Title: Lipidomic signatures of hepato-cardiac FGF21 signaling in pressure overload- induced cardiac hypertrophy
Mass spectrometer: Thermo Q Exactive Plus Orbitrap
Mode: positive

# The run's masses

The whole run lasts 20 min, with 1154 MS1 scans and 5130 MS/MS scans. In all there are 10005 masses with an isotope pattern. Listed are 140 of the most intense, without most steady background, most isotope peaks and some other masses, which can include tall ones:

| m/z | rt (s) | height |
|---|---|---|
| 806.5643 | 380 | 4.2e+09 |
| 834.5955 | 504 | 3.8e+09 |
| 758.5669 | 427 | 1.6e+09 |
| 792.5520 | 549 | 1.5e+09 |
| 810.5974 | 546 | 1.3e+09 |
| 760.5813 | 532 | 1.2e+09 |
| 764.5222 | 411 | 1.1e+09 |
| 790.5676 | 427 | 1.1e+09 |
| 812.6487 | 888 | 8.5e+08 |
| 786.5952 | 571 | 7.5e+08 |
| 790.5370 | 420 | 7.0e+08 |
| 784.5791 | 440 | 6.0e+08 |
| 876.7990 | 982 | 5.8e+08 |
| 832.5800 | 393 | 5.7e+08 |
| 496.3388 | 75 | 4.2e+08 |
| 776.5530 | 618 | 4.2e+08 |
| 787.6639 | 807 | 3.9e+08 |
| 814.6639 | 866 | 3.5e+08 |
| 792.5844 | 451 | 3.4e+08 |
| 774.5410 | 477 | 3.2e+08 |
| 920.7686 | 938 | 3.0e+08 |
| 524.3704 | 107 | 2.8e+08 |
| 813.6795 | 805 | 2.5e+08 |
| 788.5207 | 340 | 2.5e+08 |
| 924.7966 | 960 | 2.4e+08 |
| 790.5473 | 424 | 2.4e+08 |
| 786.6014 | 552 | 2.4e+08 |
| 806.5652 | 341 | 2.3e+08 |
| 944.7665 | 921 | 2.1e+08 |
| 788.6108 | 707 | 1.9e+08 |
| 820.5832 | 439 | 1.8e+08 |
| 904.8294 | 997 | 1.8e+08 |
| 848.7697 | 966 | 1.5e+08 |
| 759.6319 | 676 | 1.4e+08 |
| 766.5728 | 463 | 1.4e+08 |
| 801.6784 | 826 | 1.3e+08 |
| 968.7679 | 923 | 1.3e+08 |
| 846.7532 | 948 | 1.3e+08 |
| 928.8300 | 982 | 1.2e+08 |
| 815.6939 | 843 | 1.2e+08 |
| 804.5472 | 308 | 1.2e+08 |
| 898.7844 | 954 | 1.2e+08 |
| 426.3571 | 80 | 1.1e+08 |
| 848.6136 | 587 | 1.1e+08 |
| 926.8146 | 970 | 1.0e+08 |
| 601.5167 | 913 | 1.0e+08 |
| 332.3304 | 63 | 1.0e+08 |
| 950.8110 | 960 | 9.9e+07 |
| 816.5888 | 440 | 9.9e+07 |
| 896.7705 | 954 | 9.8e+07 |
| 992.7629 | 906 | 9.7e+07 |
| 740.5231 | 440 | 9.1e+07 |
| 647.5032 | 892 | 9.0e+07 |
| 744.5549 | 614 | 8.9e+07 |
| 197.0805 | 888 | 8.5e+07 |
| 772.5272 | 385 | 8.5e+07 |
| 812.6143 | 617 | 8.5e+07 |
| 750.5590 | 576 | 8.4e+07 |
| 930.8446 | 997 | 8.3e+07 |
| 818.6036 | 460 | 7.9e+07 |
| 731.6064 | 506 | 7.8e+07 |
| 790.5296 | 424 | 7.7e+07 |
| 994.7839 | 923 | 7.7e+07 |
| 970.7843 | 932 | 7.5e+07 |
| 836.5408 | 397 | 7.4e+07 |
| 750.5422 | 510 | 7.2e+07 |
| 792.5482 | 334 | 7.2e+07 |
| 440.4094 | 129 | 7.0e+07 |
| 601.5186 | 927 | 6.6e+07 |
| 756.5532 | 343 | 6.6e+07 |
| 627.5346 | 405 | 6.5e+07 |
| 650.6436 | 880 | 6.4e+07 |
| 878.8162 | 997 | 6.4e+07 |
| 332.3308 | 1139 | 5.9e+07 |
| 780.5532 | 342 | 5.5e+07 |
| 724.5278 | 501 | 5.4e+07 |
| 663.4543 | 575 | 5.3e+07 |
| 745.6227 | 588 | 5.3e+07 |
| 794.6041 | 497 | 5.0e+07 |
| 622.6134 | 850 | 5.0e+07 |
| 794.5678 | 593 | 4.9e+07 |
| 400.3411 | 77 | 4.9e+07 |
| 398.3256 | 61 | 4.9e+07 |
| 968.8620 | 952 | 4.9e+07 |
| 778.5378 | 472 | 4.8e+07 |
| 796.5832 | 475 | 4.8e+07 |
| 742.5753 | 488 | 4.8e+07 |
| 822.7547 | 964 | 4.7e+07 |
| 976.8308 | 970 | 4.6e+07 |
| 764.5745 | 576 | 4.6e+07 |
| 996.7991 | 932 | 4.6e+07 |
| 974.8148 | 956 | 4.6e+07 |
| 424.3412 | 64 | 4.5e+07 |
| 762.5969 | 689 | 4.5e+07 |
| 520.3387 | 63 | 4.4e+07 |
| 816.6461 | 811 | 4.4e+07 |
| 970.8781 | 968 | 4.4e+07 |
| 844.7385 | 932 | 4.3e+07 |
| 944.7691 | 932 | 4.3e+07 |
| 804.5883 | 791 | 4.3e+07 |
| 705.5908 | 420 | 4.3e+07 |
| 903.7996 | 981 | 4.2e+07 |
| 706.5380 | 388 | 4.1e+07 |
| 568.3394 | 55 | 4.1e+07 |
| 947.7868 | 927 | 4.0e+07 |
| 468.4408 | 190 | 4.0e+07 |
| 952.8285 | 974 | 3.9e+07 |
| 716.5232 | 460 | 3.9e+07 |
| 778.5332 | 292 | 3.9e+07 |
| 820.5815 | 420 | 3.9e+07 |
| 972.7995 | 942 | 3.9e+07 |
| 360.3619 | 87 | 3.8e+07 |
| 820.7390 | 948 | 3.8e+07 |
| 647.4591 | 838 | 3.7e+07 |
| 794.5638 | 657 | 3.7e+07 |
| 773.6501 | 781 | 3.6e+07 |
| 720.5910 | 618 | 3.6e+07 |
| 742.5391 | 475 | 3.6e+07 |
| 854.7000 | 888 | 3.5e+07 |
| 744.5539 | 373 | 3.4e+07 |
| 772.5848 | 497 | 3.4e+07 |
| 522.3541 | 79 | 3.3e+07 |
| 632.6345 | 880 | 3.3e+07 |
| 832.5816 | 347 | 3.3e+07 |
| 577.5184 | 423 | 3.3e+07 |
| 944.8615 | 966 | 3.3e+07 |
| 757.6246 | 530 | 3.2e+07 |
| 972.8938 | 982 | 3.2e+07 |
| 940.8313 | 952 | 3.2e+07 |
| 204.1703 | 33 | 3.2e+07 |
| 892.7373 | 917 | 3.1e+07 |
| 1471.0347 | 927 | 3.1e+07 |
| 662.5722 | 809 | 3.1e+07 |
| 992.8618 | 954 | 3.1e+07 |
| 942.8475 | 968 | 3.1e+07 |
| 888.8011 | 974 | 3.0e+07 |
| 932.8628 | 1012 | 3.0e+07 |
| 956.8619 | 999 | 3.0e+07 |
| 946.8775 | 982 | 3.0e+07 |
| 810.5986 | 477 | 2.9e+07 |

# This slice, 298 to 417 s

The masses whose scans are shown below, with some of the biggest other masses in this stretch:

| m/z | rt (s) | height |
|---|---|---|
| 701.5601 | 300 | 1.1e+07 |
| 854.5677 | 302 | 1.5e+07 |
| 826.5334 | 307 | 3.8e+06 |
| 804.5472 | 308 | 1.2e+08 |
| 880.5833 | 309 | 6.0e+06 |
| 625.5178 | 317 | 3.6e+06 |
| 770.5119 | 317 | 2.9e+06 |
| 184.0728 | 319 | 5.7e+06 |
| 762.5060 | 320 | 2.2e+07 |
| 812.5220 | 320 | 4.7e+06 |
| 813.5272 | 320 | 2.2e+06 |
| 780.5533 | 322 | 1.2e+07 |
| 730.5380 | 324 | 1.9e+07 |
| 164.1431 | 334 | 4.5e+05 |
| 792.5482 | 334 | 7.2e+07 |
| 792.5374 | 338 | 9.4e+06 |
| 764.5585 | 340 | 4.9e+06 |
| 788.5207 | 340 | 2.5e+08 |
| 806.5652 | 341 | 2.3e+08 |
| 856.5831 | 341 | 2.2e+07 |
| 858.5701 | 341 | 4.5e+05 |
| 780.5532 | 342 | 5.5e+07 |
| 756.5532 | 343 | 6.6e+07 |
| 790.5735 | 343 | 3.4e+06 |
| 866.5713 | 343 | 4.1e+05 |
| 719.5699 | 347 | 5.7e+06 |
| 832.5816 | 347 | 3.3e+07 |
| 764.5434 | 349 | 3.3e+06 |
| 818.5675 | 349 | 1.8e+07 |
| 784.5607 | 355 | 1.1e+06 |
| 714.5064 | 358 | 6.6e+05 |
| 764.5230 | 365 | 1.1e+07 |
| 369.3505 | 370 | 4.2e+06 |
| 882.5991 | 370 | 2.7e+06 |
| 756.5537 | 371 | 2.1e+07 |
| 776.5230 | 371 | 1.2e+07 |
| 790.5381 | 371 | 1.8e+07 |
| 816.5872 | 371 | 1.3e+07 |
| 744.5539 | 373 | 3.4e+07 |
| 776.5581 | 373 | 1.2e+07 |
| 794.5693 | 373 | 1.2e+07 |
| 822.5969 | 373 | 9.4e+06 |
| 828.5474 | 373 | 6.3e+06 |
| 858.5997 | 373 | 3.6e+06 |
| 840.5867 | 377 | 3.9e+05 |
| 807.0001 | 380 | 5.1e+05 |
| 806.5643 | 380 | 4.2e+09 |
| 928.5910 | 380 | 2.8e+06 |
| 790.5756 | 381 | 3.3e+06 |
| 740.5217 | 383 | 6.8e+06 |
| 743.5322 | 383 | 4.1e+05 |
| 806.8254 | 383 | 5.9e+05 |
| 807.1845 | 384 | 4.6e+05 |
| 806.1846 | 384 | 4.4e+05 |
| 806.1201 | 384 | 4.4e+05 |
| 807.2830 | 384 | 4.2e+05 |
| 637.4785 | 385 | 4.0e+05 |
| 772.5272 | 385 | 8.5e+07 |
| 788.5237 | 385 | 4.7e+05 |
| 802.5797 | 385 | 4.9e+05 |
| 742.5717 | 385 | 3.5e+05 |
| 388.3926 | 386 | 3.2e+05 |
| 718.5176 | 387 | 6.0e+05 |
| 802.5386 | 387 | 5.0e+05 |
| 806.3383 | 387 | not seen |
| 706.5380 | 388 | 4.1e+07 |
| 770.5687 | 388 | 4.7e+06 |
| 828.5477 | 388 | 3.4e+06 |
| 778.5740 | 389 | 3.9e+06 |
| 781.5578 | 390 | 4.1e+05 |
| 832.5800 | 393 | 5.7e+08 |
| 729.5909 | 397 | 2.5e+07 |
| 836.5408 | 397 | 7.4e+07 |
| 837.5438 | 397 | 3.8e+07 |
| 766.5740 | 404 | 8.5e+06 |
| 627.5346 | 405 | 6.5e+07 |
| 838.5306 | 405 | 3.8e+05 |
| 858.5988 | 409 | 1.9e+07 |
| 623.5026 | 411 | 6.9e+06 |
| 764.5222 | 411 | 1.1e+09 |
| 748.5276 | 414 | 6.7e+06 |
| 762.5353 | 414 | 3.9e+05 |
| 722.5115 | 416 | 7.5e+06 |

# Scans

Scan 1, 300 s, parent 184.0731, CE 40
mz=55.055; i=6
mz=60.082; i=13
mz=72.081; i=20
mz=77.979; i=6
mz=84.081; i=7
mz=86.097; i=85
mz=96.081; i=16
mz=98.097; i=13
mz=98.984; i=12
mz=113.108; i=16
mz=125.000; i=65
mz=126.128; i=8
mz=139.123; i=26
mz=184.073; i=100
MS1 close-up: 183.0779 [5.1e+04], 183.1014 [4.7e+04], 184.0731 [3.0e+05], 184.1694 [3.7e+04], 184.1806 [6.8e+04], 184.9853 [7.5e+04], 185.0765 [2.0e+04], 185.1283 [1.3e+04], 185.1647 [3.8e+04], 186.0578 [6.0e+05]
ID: The ion is C5H15NO4P+. (p = 1.00). Likely class: Organonitrogen compounds. Possibly formed in the source.
Peaks:
  184.073: C5H15NO4P+ precursor
  125.000: C2H6O4P+ loss of C3H9N
  98.984: H4O4P+ loss of C5H11N
  86.097: C5H12N+ loss of H3PO4
  84.081: C5H10N+
  72.081: C4H10N+
  60.082: C3H10N+
  55.055: C4H7+

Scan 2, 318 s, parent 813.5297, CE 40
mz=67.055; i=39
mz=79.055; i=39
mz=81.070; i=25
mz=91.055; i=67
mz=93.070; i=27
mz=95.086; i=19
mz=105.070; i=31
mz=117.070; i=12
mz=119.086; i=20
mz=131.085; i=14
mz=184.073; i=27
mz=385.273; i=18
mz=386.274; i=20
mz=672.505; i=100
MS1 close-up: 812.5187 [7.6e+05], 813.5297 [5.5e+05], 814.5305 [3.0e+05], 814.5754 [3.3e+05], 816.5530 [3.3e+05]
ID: The ion is C47H75NO8P+. (p = 0.93) Likely class: Glycerophospholipids. The selected precursor is its M+1 isotope peak.

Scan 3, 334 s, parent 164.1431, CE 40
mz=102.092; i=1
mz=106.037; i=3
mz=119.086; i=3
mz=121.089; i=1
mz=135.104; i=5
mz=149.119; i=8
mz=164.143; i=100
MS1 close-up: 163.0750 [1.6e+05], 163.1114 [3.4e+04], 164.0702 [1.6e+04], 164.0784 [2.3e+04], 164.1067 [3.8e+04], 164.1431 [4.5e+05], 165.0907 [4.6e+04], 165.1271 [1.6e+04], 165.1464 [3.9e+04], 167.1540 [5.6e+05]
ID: Ion formula probably C11H18N+. This ion alone may not settle the call.

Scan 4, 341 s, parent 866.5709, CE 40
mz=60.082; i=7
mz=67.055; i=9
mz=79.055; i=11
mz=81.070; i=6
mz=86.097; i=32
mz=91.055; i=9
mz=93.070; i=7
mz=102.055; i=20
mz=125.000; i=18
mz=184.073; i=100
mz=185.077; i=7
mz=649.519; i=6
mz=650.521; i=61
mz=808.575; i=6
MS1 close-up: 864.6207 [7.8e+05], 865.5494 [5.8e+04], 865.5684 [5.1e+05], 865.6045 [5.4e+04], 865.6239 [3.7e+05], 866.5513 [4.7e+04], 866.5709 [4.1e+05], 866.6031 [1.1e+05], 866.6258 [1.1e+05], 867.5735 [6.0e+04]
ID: Level 4: C51H81NO8P+.
Peaks:
  184.073: C5H15NO4P+
  125.000: C2H6O4P+
  102.055: C4H8NO2+
  93.070: C7H9+
  91.055: C7H7+
  86.097: C5H12N+
  81.070: C6H9+
  79.055: C6H7+
  67.055: C5H7+
  60.082: C3H10N+

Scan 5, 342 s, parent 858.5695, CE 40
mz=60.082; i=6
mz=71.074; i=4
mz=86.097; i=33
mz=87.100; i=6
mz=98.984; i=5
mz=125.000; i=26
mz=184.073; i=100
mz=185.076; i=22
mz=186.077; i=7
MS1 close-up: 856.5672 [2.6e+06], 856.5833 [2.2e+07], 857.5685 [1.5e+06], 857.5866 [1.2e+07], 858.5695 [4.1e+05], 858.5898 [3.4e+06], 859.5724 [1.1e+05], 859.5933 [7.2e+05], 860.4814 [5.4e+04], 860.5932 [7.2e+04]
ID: Small ions: 86.097 C5H12N+, 60.082 C3H10N+. The spectrum may be mixed.

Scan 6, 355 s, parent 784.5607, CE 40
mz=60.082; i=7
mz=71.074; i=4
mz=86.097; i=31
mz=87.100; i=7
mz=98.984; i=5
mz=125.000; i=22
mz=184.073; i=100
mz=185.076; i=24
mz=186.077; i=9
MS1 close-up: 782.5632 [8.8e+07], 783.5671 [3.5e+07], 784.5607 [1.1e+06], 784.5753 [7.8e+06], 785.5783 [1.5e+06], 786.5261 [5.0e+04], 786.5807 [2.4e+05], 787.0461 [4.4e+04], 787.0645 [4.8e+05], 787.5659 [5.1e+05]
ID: Small ions: 86.097 C5H12N+, 60.082 C3H10N+. The spectrum may be mixed.

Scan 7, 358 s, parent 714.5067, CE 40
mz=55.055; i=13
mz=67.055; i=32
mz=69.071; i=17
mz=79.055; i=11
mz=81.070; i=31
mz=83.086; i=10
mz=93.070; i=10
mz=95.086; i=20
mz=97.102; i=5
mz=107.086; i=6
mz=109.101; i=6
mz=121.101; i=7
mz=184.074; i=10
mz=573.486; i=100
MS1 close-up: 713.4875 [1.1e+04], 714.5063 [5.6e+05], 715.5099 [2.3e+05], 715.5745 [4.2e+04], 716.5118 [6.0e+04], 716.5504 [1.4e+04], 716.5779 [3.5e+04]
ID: The ion is C39H73NO8P+. (p = 1.00). Likely class: Glycerophospholipids.
Peaks:
  184.074: C5H15NO4P+
  121.101: C9H13+
  109.101: C8H13+
  107.086: C8H11+
  97.102: C7H13+
  95.086: C7H11+
  93.070: C7H9+
  83.086: C6H11+
  81.070: C6H9+
  79.055: C6H7+
  69.071: C5H9+
  67.055: C5H7+
  55.055: C4H7+

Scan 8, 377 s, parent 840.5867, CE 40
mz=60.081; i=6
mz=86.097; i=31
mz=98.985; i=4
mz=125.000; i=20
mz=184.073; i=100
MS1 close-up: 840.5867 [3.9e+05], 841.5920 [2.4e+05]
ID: Ion formula probably C50H83NO7P+. This ion alone may not settle the call. (p = 0.75).
Peaks:
  184.073: C5H15NO4P+
  125.000: C2H6O4P+
  98.985: H4O4P+
  86.097: C5H12N+
  60.081: C3H10N+

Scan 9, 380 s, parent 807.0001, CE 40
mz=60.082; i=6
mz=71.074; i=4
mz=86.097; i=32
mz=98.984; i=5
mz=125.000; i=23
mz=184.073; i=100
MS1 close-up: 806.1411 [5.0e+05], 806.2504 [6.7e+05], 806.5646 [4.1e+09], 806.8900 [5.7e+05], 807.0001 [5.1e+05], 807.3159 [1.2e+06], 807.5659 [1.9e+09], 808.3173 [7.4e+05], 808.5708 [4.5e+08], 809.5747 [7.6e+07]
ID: Small ions: 86.097 C5H12N+, 60.082 C3H10N+. The spectrum may be mixed.

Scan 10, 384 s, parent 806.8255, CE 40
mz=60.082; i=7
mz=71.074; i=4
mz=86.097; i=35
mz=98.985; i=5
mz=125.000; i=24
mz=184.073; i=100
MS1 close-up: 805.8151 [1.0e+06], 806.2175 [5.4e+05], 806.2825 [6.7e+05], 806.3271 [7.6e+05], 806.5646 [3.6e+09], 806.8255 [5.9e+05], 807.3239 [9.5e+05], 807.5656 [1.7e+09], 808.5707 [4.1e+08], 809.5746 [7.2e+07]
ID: Small ions: 86.097 C5H12N+, 60.082 C3H10N+. The spectrum may be mixed.

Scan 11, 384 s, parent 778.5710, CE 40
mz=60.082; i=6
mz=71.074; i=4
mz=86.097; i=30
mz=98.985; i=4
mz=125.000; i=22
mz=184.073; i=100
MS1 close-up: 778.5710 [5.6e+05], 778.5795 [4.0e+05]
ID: Ion formula probably C45H81NO7P+. (p = 0.81).
Peaks:
  184.073: C5H15NO4P+
  125.000: C2H6O4P+
  98.985: H4O4P+
  86.097: C5H12N+
  60.082: C3H10N+

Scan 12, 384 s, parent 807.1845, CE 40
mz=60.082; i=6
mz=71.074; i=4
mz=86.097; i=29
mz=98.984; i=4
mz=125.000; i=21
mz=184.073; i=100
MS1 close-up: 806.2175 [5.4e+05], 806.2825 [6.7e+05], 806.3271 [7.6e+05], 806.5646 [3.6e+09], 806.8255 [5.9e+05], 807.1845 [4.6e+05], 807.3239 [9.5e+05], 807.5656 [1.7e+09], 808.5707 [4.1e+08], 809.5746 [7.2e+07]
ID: Small ions: 86.097 C5H12N+, 60.082 C3H10N+. The spectrum may be mixed.

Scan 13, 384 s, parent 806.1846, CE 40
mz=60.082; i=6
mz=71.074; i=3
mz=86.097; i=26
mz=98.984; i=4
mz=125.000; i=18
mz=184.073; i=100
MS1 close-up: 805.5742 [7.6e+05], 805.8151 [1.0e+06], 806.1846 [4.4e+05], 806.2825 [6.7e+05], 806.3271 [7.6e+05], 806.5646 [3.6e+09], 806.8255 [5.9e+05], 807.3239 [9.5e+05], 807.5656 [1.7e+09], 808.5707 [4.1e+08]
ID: Small ions: 86.097 C5H12N+, 60.082 C3H10N+. The spectrum may be mixed.

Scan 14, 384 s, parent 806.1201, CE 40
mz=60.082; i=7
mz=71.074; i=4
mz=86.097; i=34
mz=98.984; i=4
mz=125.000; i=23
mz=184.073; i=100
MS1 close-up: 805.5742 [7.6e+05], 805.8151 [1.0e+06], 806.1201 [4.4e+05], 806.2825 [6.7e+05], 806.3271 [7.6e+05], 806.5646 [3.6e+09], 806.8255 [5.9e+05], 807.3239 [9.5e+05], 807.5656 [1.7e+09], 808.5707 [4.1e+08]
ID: Small ions: 86.097 C5H12N+, 60.082 C3H10N+. The spectrum may be mixed.

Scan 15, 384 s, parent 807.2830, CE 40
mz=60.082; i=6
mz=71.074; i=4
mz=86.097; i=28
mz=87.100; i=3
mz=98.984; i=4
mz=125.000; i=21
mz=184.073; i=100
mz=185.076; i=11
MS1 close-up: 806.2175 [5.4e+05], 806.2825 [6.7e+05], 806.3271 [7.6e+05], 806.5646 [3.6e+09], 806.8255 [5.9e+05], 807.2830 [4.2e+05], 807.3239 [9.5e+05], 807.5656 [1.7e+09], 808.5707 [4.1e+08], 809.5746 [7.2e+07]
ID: Small ions: 86.097 C5H12N+, 60.082 C3H10N+. The spectrum may be mixed.

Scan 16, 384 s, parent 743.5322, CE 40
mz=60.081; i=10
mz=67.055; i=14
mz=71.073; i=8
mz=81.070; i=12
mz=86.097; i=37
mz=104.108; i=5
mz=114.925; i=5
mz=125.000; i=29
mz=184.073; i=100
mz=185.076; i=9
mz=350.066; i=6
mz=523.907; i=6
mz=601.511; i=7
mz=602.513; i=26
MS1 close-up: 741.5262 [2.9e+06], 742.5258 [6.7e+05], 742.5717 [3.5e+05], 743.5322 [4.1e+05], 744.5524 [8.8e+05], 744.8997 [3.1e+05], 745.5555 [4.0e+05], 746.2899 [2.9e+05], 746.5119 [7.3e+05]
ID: Ion formula probably C40H76N2O8P+. (p = 0.80).
Peaks:
  184.073: C5H15NO4P+
  125.000: C2H6O4P+
  104.108: C5H14NO+
  86.097: C5H12N+
  81.070: C6H9+
  67.055: C5H7+
  60.081: C3H10N+

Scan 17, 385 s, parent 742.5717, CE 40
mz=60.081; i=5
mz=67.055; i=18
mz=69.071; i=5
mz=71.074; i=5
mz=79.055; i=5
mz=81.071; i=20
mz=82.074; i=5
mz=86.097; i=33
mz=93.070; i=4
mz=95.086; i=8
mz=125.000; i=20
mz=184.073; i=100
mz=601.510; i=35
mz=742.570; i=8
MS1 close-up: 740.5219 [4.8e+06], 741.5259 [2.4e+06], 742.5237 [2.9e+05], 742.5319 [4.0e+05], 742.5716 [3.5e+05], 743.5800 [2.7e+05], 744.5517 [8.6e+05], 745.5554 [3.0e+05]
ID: Probably PC O-34:3, C42H80NO7P, as [M+H]+. (p = 0.85) The spectrum may be mixed.
Peaks:
  742.570: C42H81NO7P+ precursor
  184.073: C5H15NO4P+
  125.000: C2H6O4P+
  95.086: C7H11+
  93.070: C7H9+
  86.097: C5H12N+
  81.071: C6H9+
  79.055: C6H7+
  69.071: C5H9+
  67.055: C5H7+
  60.081: C3H10N+

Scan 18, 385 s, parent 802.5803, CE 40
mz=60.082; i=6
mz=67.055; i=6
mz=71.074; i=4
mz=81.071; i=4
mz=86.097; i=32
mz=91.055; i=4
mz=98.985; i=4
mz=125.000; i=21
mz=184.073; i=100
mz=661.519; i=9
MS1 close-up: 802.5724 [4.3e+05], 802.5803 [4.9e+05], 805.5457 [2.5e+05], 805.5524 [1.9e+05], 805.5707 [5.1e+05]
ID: Small ions: 86.097 C5H12N+, 67.055 C5H7+, 60.082 C3H10N+.

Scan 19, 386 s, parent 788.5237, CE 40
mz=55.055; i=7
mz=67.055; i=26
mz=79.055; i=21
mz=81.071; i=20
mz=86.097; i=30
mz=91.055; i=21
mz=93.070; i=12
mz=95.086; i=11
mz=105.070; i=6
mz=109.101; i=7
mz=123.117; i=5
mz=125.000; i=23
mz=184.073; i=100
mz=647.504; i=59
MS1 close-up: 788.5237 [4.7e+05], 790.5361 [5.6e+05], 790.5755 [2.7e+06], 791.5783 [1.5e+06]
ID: The ion is C45H75NO8P+. (p = 0.93). Likely class: Glycerophospholipids. This scan alone may not settle the call.
Peaks:
  184.073: C5H15NO4P+
  125.000: C2H6O4P+
  123.117: C9H15+
  109.101: C8H13+
  105.070: C8H9+
  95.086: C7H11+
  93.070: C7H9+
  91.055: C7H7+
  86.097: C5H12N+
  81.071: C6H9+
  79.055: C6H7+
  67.055: C5H7+
  55.055: C4H7+

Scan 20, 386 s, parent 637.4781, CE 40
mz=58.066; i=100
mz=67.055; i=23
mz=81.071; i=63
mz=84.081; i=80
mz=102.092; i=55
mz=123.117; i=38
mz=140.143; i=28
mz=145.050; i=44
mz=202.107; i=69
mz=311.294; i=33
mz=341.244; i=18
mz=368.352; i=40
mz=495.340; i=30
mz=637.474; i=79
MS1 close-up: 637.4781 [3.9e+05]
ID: Small ions: 140.143 C9H18N+, 123.117 C9H15+, 84.081 C5H10N+, 81.071 C6H9+, 67.055 C5H7+, 58.066 C3H8N+. Formula candidates: C36H65N2O7+ 0.28.

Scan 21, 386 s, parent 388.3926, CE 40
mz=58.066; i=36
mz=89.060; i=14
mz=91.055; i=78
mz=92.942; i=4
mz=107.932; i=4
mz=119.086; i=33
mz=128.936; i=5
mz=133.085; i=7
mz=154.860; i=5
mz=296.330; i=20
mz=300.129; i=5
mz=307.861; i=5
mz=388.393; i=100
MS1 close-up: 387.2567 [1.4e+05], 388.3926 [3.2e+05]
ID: Formula candidates: C27H50N+ 0.71. Assuming C27H50N+: assigned ions: 119.086 C9H11+, 91.055 C7H7+, 58.066 C3H8N+.

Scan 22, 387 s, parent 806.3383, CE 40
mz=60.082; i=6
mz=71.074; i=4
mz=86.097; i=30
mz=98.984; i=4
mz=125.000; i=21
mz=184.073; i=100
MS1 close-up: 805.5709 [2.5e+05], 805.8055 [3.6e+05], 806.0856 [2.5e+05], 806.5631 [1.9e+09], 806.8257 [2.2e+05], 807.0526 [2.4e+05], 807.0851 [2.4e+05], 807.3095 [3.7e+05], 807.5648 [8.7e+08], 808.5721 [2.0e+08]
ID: Small ions: 86.097 C5H12N+, 60.082 C3H10N+.

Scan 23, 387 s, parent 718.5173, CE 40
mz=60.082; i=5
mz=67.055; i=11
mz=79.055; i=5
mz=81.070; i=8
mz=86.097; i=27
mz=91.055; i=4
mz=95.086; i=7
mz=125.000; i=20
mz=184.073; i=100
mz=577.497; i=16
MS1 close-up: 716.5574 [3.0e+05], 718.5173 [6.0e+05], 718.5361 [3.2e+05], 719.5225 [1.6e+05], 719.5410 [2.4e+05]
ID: Small ions: 95.086 C7H11+, 86.097 C5H12N+, 81.070 C6H9+, 67.055 C5H7+. Formula candidates: C42H73NO6P+ 0.44.

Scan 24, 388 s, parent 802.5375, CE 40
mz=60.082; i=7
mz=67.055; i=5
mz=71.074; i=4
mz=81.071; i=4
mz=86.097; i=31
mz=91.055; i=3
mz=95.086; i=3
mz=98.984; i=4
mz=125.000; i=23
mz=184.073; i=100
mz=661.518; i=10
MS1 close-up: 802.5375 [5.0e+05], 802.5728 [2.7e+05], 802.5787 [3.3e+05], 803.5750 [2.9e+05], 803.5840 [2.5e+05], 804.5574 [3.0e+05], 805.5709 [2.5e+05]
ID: Ion formula probably C46H77NO8P+. (p = 0.85) Likely class: Glycerophospholipids. The spectrum may be mixed.
Peaks:
  184.073: C5H15NO4P+
  125.000: C2H6O4P+
  98.984: H4O4P+
  86.097: C5H12N+
  81.071: C6H9+
  67.055: C5H7+
  60.082: C3H10N+

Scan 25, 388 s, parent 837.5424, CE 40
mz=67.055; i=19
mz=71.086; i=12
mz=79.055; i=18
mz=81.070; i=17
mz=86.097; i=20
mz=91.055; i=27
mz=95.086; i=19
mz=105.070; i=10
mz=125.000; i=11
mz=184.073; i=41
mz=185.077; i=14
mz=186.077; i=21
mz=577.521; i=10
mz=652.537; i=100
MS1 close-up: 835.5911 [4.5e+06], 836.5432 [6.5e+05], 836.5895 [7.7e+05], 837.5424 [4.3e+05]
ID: Small ions: 105.070 C8H9+, 95.086 C7H11+, 91.055 C7H7+, 86.097 C5H12N+, 81.070 C6H9+, 79.055 C6H7+, 71.086 C5H11+, 67.055 C5H7+.

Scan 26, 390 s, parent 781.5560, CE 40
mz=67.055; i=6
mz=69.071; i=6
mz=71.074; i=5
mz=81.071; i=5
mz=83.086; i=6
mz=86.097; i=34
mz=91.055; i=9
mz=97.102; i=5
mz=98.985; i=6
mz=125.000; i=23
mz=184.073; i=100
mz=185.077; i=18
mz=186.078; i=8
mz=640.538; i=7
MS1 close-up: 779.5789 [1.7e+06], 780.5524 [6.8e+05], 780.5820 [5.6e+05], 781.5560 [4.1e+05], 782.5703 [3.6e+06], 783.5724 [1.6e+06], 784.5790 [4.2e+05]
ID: Ion formula probably C42H80NNaO8P+. The selected precursor is its M+1 isotope peak. (p = 0.84)

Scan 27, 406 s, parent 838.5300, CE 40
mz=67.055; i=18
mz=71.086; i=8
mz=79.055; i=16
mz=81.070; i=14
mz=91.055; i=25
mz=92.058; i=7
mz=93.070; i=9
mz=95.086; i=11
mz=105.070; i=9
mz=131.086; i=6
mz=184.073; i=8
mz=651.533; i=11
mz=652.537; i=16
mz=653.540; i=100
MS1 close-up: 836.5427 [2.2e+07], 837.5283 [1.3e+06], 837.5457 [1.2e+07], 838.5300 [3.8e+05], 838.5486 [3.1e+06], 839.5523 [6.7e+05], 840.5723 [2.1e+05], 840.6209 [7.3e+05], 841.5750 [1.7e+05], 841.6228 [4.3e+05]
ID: Small ions: 131.086 C10H11+, 105.070 C8H9+, 95.086 C7H11+, 93.070 C7H9+, 91.055 C7H7+, 81.070 C6H9+, 79.055 C6H7+, 71.086 C5H11+, 67.055 C5H7+. The spectrum may be mixed.

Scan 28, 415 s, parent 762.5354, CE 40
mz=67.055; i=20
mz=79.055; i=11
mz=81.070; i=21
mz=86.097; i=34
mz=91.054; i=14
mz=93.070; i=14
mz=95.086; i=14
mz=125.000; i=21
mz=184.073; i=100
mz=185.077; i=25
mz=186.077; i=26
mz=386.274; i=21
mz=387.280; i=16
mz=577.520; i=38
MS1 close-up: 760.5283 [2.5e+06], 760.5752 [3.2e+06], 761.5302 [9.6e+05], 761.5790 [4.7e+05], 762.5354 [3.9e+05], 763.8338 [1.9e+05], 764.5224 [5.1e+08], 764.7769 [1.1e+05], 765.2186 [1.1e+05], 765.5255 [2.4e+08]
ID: Small ions: 95.086 C7H11+, 93.070 C7H9+, 91.054 C7H7+, 86.097 C5H12N+, 81.070 C6H9+, 79.055 C6H7+, 67.055 C5H7+.

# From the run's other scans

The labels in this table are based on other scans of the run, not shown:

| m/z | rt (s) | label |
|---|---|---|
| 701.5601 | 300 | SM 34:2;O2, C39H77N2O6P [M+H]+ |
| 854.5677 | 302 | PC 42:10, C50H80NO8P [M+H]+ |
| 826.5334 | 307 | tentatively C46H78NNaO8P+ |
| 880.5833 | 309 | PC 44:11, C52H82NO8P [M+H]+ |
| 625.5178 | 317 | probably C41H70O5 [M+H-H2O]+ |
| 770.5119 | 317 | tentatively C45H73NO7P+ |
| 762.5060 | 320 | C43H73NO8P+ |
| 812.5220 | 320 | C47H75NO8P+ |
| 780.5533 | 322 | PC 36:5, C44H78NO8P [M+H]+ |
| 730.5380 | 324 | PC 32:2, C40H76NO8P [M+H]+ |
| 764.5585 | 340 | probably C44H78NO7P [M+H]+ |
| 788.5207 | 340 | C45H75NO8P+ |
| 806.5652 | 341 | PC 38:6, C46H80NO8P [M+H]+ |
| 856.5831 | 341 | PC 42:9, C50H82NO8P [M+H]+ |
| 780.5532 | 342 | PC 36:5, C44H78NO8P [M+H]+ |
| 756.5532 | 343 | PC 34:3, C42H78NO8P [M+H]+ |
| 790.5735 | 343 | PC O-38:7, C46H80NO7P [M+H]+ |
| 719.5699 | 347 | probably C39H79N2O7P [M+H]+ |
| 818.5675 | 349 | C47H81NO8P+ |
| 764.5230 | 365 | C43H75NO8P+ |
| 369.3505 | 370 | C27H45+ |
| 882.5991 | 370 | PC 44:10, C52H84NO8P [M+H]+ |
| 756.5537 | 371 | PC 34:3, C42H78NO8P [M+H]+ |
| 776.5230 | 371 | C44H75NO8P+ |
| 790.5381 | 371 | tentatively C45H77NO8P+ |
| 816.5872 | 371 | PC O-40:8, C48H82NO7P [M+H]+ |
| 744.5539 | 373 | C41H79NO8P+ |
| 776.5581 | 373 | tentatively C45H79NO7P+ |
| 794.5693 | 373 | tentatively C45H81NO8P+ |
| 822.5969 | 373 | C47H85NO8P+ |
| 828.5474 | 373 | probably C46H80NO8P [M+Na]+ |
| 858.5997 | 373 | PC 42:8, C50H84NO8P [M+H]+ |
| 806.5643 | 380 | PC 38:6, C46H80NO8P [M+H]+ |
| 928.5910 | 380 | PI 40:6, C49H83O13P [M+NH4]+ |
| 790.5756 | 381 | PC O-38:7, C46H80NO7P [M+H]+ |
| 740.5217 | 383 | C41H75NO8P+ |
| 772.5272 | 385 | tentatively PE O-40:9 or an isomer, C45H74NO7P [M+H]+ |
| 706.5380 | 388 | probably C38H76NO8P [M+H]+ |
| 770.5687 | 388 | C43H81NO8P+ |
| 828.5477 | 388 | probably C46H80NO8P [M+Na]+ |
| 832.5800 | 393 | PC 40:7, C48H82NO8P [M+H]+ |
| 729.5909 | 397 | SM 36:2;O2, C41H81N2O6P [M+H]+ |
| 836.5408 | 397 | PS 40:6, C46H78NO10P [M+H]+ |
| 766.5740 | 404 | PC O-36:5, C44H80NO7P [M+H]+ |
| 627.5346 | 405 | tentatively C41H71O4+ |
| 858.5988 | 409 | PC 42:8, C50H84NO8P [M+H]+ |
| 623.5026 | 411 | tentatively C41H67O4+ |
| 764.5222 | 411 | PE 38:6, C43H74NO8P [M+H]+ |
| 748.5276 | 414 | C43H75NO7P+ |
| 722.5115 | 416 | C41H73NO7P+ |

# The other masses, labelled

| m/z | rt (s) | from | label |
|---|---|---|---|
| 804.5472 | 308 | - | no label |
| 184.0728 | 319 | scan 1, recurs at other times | C5H15NO4P+ (perhaps background, or a peak's tail) |
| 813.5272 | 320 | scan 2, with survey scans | probably an isotope peak of 812.5220 |
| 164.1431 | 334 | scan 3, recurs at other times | tentatively C11H18N+ (perhaps background, or a peak's tail) |
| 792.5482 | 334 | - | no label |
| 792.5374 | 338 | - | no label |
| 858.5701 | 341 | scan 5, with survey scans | probably an isotope peak of 856.5659 |
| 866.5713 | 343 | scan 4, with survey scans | probably an isotope peak of 865.5683, and not the ion that its scan alone suggests |
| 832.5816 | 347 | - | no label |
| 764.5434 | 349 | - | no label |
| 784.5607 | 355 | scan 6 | no label |
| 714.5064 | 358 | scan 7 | C39H73NO8P+ |
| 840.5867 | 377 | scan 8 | tentatively C50H83NO7P+ |
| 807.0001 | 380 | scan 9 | no label |
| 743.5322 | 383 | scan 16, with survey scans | probably an isotope peak of 742.5314, and not the ion that its scan alone suggests |
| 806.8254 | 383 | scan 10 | no label |
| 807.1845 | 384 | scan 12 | no label |
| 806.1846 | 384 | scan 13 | no label |
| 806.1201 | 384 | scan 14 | no label |
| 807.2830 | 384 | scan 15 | no label |
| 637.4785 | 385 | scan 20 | no label |
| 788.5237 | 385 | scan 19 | probably C45H75NO8P+ |
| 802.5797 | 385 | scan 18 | no label |
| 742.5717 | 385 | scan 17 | likely PC O-34:3, C42H80NO7P [M+H]+ (the spectrum may be mixed) |
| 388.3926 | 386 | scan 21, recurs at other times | no label (perhaps background, or a peak's tail) |
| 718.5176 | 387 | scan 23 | no label |
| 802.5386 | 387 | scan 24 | tentatively C46H77NO8P+ (the spectrum may be mixed) |
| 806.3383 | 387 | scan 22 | no label |
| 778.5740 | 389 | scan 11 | tentatively C45H81NO7P+ |
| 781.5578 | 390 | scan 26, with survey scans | probably an isotope peak of 780.5536 |
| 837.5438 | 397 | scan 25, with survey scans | probably an isotope peak of 836.5408 |
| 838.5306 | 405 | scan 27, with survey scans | probably an isotope peak of 836.5248 |
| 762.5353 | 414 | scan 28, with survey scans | probably an isotope peak of 760.5279 |